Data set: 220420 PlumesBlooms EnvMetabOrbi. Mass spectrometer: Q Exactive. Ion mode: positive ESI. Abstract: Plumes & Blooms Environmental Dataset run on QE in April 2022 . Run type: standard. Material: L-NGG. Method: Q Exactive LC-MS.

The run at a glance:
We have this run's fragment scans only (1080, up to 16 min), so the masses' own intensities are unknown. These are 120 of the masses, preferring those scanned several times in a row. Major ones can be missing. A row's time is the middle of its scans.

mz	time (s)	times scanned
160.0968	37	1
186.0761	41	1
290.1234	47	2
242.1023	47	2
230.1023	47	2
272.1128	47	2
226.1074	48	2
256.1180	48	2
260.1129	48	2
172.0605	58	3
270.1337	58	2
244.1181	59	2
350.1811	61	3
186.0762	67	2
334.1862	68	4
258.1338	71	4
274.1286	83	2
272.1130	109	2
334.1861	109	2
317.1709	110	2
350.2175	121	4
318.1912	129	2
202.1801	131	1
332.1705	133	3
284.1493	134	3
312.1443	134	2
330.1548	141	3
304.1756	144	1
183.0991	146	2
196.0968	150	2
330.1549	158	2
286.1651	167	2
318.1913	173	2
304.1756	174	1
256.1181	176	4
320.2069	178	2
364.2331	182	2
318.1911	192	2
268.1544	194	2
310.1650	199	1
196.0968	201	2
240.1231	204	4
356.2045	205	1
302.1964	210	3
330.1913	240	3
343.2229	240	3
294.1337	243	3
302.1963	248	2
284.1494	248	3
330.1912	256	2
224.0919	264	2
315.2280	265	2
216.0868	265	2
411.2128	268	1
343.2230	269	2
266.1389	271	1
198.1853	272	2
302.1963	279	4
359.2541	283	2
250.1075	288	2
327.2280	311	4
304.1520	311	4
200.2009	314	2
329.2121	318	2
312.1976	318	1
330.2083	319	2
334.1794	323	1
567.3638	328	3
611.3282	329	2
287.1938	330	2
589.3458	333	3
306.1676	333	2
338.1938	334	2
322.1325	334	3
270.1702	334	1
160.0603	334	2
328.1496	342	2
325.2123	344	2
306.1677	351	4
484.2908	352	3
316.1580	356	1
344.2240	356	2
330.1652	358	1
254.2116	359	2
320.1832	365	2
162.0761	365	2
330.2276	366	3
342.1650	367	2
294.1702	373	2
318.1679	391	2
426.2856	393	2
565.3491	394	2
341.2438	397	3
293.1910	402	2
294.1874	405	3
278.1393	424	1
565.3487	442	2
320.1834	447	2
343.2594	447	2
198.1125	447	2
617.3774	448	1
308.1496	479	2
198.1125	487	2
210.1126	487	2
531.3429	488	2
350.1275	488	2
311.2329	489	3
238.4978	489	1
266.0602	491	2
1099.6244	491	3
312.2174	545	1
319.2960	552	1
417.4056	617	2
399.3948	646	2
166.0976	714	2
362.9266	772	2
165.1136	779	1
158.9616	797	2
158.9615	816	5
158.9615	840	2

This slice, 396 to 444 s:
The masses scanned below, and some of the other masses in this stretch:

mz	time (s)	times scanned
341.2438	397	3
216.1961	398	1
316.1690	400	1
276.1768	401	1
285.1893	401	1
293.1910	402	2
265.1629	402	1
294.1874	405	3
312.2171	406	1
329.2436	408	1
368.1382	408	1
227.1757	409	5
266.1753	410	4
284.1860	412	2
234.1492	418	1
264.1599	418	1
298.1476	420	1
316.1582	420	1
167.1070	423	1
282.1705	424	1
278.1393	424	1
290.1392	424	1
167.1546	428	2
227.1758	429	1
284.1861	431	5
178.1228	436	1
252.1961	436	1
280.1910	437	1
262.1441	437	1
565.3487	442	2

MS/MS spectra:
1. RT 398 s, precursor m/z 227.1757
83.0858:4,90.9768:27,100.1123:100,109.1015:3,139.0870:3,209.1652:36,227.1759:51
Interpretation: The ion is C12H23N2O2+. Estimated probability 1.00.
Peak assignments: 83.0858 C6H11+ | 100.1123 C6H14N+ | 209.1652 C12H21N2O+ loss of H2O | 227.1759 precursor

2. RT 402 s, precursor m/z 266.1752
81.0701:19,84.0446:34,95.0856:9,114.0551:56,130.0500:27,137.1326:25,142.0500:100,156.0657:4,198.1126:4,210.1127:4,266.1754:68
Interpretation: The ion is C15H24NO3+. Estimated probability 1.00.
Peak assignments: 81.0701 C6H9+ | 84.0446 C4H6NO+ | 95.0856 C7H11+ | 114.0551 C5H8NO2+ | 137.1326 C10H17+ | 156.0657 C7H10NO3+ | 198.1126 C10H16NO3+ loss of C5H8 | 266.1754 precursor

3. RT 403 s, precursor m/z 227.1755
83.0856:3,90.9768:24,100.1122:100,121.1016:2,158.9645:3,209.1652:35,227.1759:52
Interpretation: The ion is C12H23N2O2+. Estimated probability 1.00.
Peak assignments: 100.1122 C6H14N+ | 209.1652 C12H21N2O+ loss of H2O | 227.1759 precursor

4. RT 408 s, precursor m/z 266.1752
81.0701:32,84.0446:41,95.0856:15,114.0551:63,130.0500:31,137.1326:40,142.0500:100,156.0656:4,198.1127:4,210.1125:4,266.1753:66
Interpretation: The ion is C15H24NO3+. Estimated probability 1.00.
Peak assignments: 81.0701 C6H9+ | 84.0446 C4H6NO+ | 95.0856 C7H11+ | 114.0551 C5H8NO2+ | 137.1326 C10H17+ | 198.1127 C10H16NO3+ loss of C5H8 | 210.1125 C11H16NO3+ loss of C4H8 | 266.1753 precursor

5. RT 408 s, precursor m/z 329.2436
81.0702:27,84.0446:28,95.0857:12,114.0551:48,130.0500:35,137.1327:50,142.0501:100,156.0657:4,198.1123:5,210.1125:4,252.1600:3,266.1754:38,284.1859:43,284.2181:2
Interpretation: Likely formula C17H29NO4 ([M+NH4]+, ion C17H33N2O4+). Estimated probability 0.84. Class: Carboxylic acids and derivatives.
Peak assignments: 81.0702 C6H9+ | 84.0446 C4H6NO+ | 95.0857 C7H11+ | 114.0551 C5H8NO2+ | 137.1327 C10H17+ | 156.0657 C7H10NO3+ | 198.1123 C10H16NO3+ | 266.1754 C15H24NO3+ | 284.1859 C15H26NO4+ loss of C2H7N

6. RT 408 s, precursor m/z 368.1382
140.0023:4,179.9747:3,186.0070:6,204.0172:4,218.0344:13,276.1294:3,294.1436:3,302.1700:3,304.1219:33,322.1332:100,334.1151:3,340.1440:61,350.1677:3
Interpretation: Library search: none. Formula: undetermined. Mass differences fit CO to 340.1440, CH2O2 to 322.1332, CH2O2 + H2O to 304.1219.

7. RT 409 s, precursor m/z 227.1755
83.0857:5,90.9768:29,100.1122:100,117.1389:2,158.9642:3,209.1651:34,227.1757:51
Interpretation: The ion is C12H23N2O2+. Estimated probability 1.00.
Peak assignments: 83.0857 C6H11+ | 100.1122 C6H14N+ | 209.1651 C12H21N2O+ loss of H2O | 227.1757 precursor

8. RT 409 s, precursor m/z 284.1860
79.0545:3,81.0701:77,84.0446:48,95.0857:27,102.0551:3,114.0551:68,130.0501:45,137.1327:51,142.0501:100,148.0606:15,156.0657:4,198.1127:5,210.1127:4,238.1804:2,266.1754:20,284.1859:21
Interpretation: The ion is C15H26NO4+. Estimated probability 1.00.
Peak assignments: 81.0701 C6H9+ | 84.0446 C4H6NO+ | 95.0857 C7H11+ | 114.0551 C5H8NO2+ | 137.1327 C10H17+ | 148.0606 C5H10NO4+ | 198.1127 C10H16NO3+ loss of C5H10O | 210.1127 C11H16NO3+ loss of C4H10O | 266.1754 C15H24NO3+ loss of H2O | 284.1859 precursor

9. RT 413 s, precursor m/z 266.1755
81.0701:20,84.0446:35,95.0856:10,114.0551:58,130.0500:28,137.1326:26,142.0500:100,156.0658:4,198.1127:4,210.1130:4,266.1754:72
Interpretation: The ion is C15H24NO3+. Estimated probability 1.00.
Peak assignments: 81.0701 C6H9+ | 84.0446 C4H6NO+ | 95.0856 C7H11+ | 114.0551 C5H8NO2+ | 137.1326 C10H17+ | 156.0658 C7H10NO3+ | 266.1754 precursor

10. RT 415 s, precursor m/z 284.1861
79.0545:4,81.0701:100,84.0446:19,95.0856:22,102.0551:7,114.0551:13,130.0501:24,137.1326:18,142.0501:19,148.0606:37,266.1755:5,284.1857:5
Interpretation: Neutral formula C15H25NO4 ([M+H]+); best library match N-geranyl-L-glutamic acid, SMILES CC(C)=CCCC(C)=CCNC(CCC(=O)O)C(=O)O. Belongs to Organic acids and derivatives > Carboxylic acids and derivatives.
Peak assignments: 79.0545 C6H7+ | 81.0701 C6H9+ | 84.0446 C4H6NO+ | 95.0856 C7H11+ | 102.0551 C4H8NO2+ | 114.0551 C5H8NO2+ | 137.1326 C10H17+ (piece *CC=C(C)CCC=C(C)C) | 148.0606 C5H10NO4+ (piece *NC(CCC(=O)O)C(=O)O) | 284.1857 precursor

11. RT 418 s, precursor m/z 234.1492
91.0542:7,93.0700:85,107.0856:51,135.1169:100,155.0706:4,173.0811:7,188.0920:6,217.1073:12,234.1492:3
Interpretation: The ion is C14H20NO2+. Estimated probability 0.99.
Peak assignments: 91.0542 C7H7+ | 93.0700 C7H9+ | 107.0856 C8H11+ | 135.1169 C10H15+ loss of C4H5NO2 | 234.1492 precursor

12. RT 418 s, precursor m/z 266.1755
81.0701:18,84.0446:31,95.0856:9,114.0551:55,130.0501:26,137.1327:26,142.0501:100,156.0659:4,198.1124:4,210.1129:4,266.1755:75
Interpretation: The ion is C15H24NO3+. Estimated probability 1.00.
Peak assignments: 81.0701 C6H9+ | 84.0446 C4H6NO+ | 95.0856 C7H11+ | 114.0551 C5H8NO2+ | 137.1327 C10H17+ | 156.0659 C7H10NO3+ | 266.1755 precursor

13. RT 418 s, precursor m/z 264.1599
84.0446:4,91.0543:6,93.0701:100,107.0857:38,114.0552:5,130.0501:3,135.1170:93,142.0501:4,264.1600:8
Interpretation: The ion is C15H22NO3+. Estimated probability 1.00.
Peak assignments: 84.0446 C4H6NO+ | 91.0543 C7H7+ | 93.0701 C7H9+ | 107.0857 C8H11+ | 114.0552 C5H8NO2+ | 135.1170 C10H15+ | 264.1600 precursor

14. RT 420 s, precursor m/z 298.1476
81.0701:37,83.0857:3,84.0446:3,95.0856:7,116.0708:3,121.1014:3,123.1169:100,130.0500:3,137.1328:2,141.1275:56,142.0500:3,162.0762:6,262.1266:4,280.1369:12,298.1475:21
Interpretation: Tentative composition C15H24NO3S+. Estimated probability 0.84.
Peak assignments: 81.0701 C6H9+ | 95.0856 C7H11+ | 123.1169 C9H15+ | 141.1275 C9H17O+ | 262.1266 C15H20NOS+ loss of 2 H2O | 280.1369 C15H22NO2S+ loss of H2O | 298.1475 precursor

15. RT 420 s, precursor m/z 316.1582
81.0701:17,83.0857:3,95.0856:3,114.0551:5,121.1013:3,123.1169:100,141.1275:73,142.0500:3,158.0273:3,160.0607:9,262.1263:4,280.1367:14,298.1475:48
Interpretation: Likely formula C15H25NO4S ([M+H]+, ion C15H26NO4S+). Estimated probability 0.87.
Peak assignments: 81.0701 C6H9+ | 114.0551 C5H8NO2+ | 123.1169 C9H15+ | 141.1275 C9H17O+ | 160.0607 C6H10NO4+ | 262.1263 C15H20NOS+ loss of 3 H2O | 280.1367 C15H22NO2S+ loss of 2 H2O | 298.1475 C15H24NO3S+ loss of H2O

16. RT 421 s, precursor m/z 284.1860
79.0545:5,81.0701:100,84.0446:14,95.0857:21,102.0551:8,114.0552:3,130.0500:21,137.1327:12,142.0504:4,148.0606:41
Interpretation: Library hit: N-geranyl-L-glutamic acid; C15H26NO4; [M]+; CC(C)=CCCC(C)=CC[NH2+]C(CCC(=O)O)C(=O)O. Belongs to Carboxylic acids and derivatives.
Peak assignments: 79.0545 C6H7+ | 81.0701 C6H9+ | 84.0446 C4H6NO+ | 95.0857 C7H11+ | 102.0551 C4H8NO2+ | 137.1327 C10H17+ (piece *CC=C(C)CCC=C(C)C) | 148.0606 C5H10NO4+

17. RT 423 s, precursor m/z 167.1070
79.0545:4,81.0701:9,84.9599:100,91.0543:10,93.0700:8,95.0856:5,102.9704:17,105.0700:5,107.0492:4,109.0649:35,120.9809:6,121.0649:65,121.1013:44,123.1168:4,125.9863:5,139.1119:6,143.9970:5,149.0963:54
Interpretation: The ion is C10H15O2+. Estimated probability 1.00.
Peak assignments: 79.0545 C6H7+ loss of C4H8O2 | 81.0701 C6H9+ loss of C4H6O2 | 91.0543 C7H7+ loss of C3H8O2 | 93.0700 C7H9+ loss of C3H6O2 | 95.0856 C7H11+ loss of C3H4O2 | 105.0700 C8H9+ loss of C2H6O2 | 109.0649 C7H9O+ loss of C3H6O | 121.0649 C8H9O+ loss of C2H6O | 121.1013 C9H13+ loss of CH2O2 | 139.1119 C9H15O+ loss of CO | 149.0963 C10H13O+ loss of H2O

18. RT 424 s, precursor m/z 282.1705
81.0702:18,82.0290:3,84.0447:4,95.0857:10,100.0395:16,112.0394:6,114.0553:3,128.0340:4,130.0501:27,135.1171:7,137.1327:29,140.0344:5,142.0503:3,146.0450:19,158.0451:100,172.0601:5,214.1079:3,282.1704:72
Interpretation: Likely formula C15H23NO4 ([M+H]+, ion C15H24NO4+). Estimated probability 0.83.
Peak assignments: 81.0702 C6H9+ | 95.0857 C7H11+ | 100.0395 C4H6NO2+ | 112.0394 C5H6NO2+ | 135.1171 C10H15+ | 137.1327 C10H17+ | 140.0344 C6H6NO3+ | 146.0450 C5H8NO4+ | 158.0451 C6H8NO4+ | 172.0601 C7H10NO4+ | 282.1704 precursor

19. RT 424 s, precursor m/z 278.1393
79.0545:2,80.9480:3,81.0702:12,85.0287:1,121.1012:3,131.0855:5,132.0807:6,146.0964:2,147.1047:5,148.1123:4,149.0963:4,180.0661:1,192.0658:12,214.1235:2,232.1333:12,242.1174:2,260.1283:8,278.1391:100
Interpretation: The ion is C15H20NO4+. Estimated probability 0.98.
Peak assignments: 79.0545 C6H7+ | 81.0702 C6H9+ | 85.0287 C4H5O2+ | 121.1012 C9H13+ | 131.0855 C10H11+ | 132.0807 C9H10N+ | 146.0964 C10H12N+ | 147.1047 C10H13N+• | 148.1123 C10H14N+ | 149.0963 C10H13O+ | 180.0661 C9H10NO3+ loss of C6H10O | 192.0658 C10H10NO3+ loss of C5H10O | 214.1235 C14H16NO+ loss of CH2O2 + H2O | 232.1333 C14H18NO2+ loss of CH2O2 | 242.1174 C15H16NO2+ loss of 2 H2O | 260.1283 C15H18NO3+ loss of H2O | 278.1391 precursor

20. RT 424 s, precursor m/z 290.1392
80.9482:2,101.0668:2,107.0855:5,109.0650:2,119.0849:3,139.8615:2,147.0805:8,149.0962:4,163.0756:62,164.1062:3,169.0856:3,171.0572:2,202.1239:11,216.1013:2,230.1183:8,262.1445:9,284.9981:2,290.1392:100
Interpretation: Tentative composition C16H20NO4+. Estimated probability 0.75.
Peak assignments: 107.0855 C8H11+ | 119.0849 C9H11+ | 147.0805 C10H11O+ | 149.0962 C10H13O+ | 163.0756 C10H11O2+ | 169.0856 C9H13O3+ | 230.1183 C14H16NO2+ loss of C2H4O2 | 262.1445 C15H20NO3+ loss of CO | 290.1392 precursor

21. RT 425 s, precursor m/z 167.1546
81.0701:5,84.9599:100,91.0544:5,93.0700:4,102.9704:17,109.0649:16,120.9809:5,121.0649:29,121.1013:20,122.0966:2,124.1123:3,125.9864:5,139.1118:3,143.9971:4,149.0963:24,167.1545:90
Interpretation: Tentative composition C10H19N2+. The call may need more than this one scan. Much of the strong signal is not assigned to this ion.

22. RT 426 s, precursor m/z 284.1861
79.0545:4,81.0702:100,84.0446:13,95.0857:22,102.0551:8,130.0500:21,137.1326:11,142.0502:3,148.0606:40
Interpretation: Level 2: N-geranyl-L-glutamic acid | C15H26NO4 | [M]+ | CC(C)=CCCC(C)=CC[NH2+]C(CCC(=O)O)C(=O)O. Belongs to Organic acids and derivatives > Carboxylic acids and derivatives.
Peak assignments: 79.0545 C6H7+ | 81.0702 C6H9+ | 84.0446 C4H6NO+ | 95.0857 C7H11+ | 102.0551 C4H8NO2+ | 137.1326 C10H17+ (piece *CC=C(C)CCC=C(C)C) | 148.0606 C5H10NO4+

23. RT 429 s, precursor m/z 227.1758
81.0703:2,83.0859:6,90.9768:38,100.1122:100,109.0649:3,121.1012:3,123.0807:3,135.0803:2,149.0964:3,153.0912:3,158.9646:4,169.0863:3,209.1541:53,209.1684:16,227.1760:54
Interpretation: Likely formula C12H22N2O2 ([M+H]+, ion C12H23N2O2+).

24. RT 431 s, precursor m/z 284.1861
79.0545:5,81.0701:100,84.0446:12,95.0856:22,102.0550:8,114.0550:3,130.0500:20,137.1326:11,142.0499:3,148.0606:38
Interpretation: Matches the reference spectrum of N-geranyl-L-glutamic acid. Formula C15H26NO4, ion [M]+, structure CC(C)=CCCC(C)=CC[NH2+]C(CCC(=O)O)C(=O)O. (Organic acids and derivatives / Carboxylic acids and derivatives).
Peak assignments: 79.0545 C6H7+ | 81.0701 C6H9+ | 84.0446 C4H6NO+ | 95.0856 C7H11+ | 102.0550 C4H8NO2+ | 137.1326 C10H17+ (piece *CC=C(C)CCC=C(C)C) | 148.0606 C5H10NO4+

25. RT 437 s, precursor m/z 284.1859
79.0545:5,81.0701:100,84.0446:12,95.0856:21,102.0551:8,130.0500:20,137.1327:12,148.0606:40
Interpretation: Putatively N-geranyl-L-glutamic acid (C15H26NO4, [M]+): CC(C)=CCCC(C)=CC[NH2+]C(CCC(=O)O)C(=O)O. Compound class: Organic acids and derivatives > Carboxylic acids and derivatives.
Peak assignments: 79.0545 C6H7+ | 81.0701 C6H9+ | 84.0446 C4H6NO+ | 95.0856 C7H11+ | 102.0551 C4H8NO2+ | 137.1327 C10H17+ (piece *CC=C(C)CCC=C(C)C) | 148.0606 C5H10NO4+

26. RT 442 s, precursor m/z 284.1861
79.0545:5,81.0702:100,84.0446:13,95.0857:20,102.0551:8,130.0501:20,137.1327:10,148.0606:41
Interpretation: N-geranyl-L-glutamic acid, C15H26NO4, [M]+, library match (level 2). SMILES CC(C)=CCCC(C)=CC[NH2+]C(CCC(=O)O)C(=O)O. Class: Carboxylic acids and derivatives.
Peak assignments: 79.0545 C6H7+ | 81.0702 C6H9+ | 84.0446 C4H6NO+ | 95.0857 C7H11+ | 102.0551 C4H8NO2+ | 137.1327 C10H17+ (piece *CC=C(C)CCC=C(C)C) | 148.0606 C5H10NO4+

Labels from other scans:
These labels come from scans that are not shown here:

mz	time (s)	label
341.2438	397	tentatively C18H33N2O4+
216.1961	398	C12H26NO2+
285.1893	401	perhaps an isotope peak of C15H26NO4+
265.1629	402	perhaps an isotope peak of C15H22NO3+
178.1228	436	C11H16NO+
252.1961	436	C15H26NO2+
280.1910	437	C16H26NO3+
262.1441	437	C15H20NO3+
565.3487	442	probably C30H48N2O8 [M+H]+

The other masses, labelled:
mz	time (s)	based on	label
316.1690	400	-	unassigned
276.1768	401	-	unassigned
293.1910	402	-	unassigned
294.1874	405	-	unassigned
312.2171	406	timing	probably [M+H]+ of the molecule that gives 329.2436 (C17H29NO4)
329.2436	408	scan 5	probably C17H29NO4 [M+NH4]+
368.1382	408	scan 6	unassigned
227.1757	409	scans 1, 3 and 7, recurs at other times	C12H23N2O2+ (perhaps background, or a peak's tail)
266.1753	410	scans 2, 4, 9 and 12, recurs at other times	C15H24NO3+ (perhaps background, or a peak's tail)
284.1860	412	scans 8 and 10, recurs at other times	putatively N-geranyl-L-glutamic acid, C15H25NO4 [M+H]+ (perhaps background, or a peak's tail)
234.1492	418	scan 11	C14H20NO2+
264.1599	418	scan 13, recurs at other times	C15H22NO3+ (perhaps background, or a peak's tail)
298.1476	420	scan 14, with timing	probably [M+H-H2O]+ of the molecule that gives 316.1582 (C15H25NO4S)
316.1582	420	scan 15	probably C15H25NO4S [M+H]+
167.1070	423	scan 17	C10H15O2+
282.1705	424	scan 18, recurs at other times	probably C15H23NO4 [M+H]+ (perhaps background, or a peak's tail)
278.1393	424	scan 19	C15H20NO4+
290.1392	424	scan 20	tentatively C16H20NO4+
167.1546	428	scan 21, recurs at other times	tentatively C10H19N2+ (the spectrum may be mixed) (perhaps background, or a peak's tail)
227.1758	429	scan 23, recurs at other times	probably C12H22N2O2 [M+H]+ (perhaps background, or a peak's tail)
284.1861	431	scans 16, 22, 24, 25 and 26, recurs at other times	putatively N-geranyl-L-glutamic acid, C15H26NO4 [M]+ (perhaps background, or a peak's tail)

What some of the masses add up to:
- At 408 s, 2 masses probably come from one molecule, C17H29NO4: 329.2436 [M+NH4]+ and 312.2171 [M+H]+.
- At 420 s, 2 masses probably come from one molecule, C15H25NO4S: 316.1582 [M+H]+ and 298.1476 [M+H-H2O]+.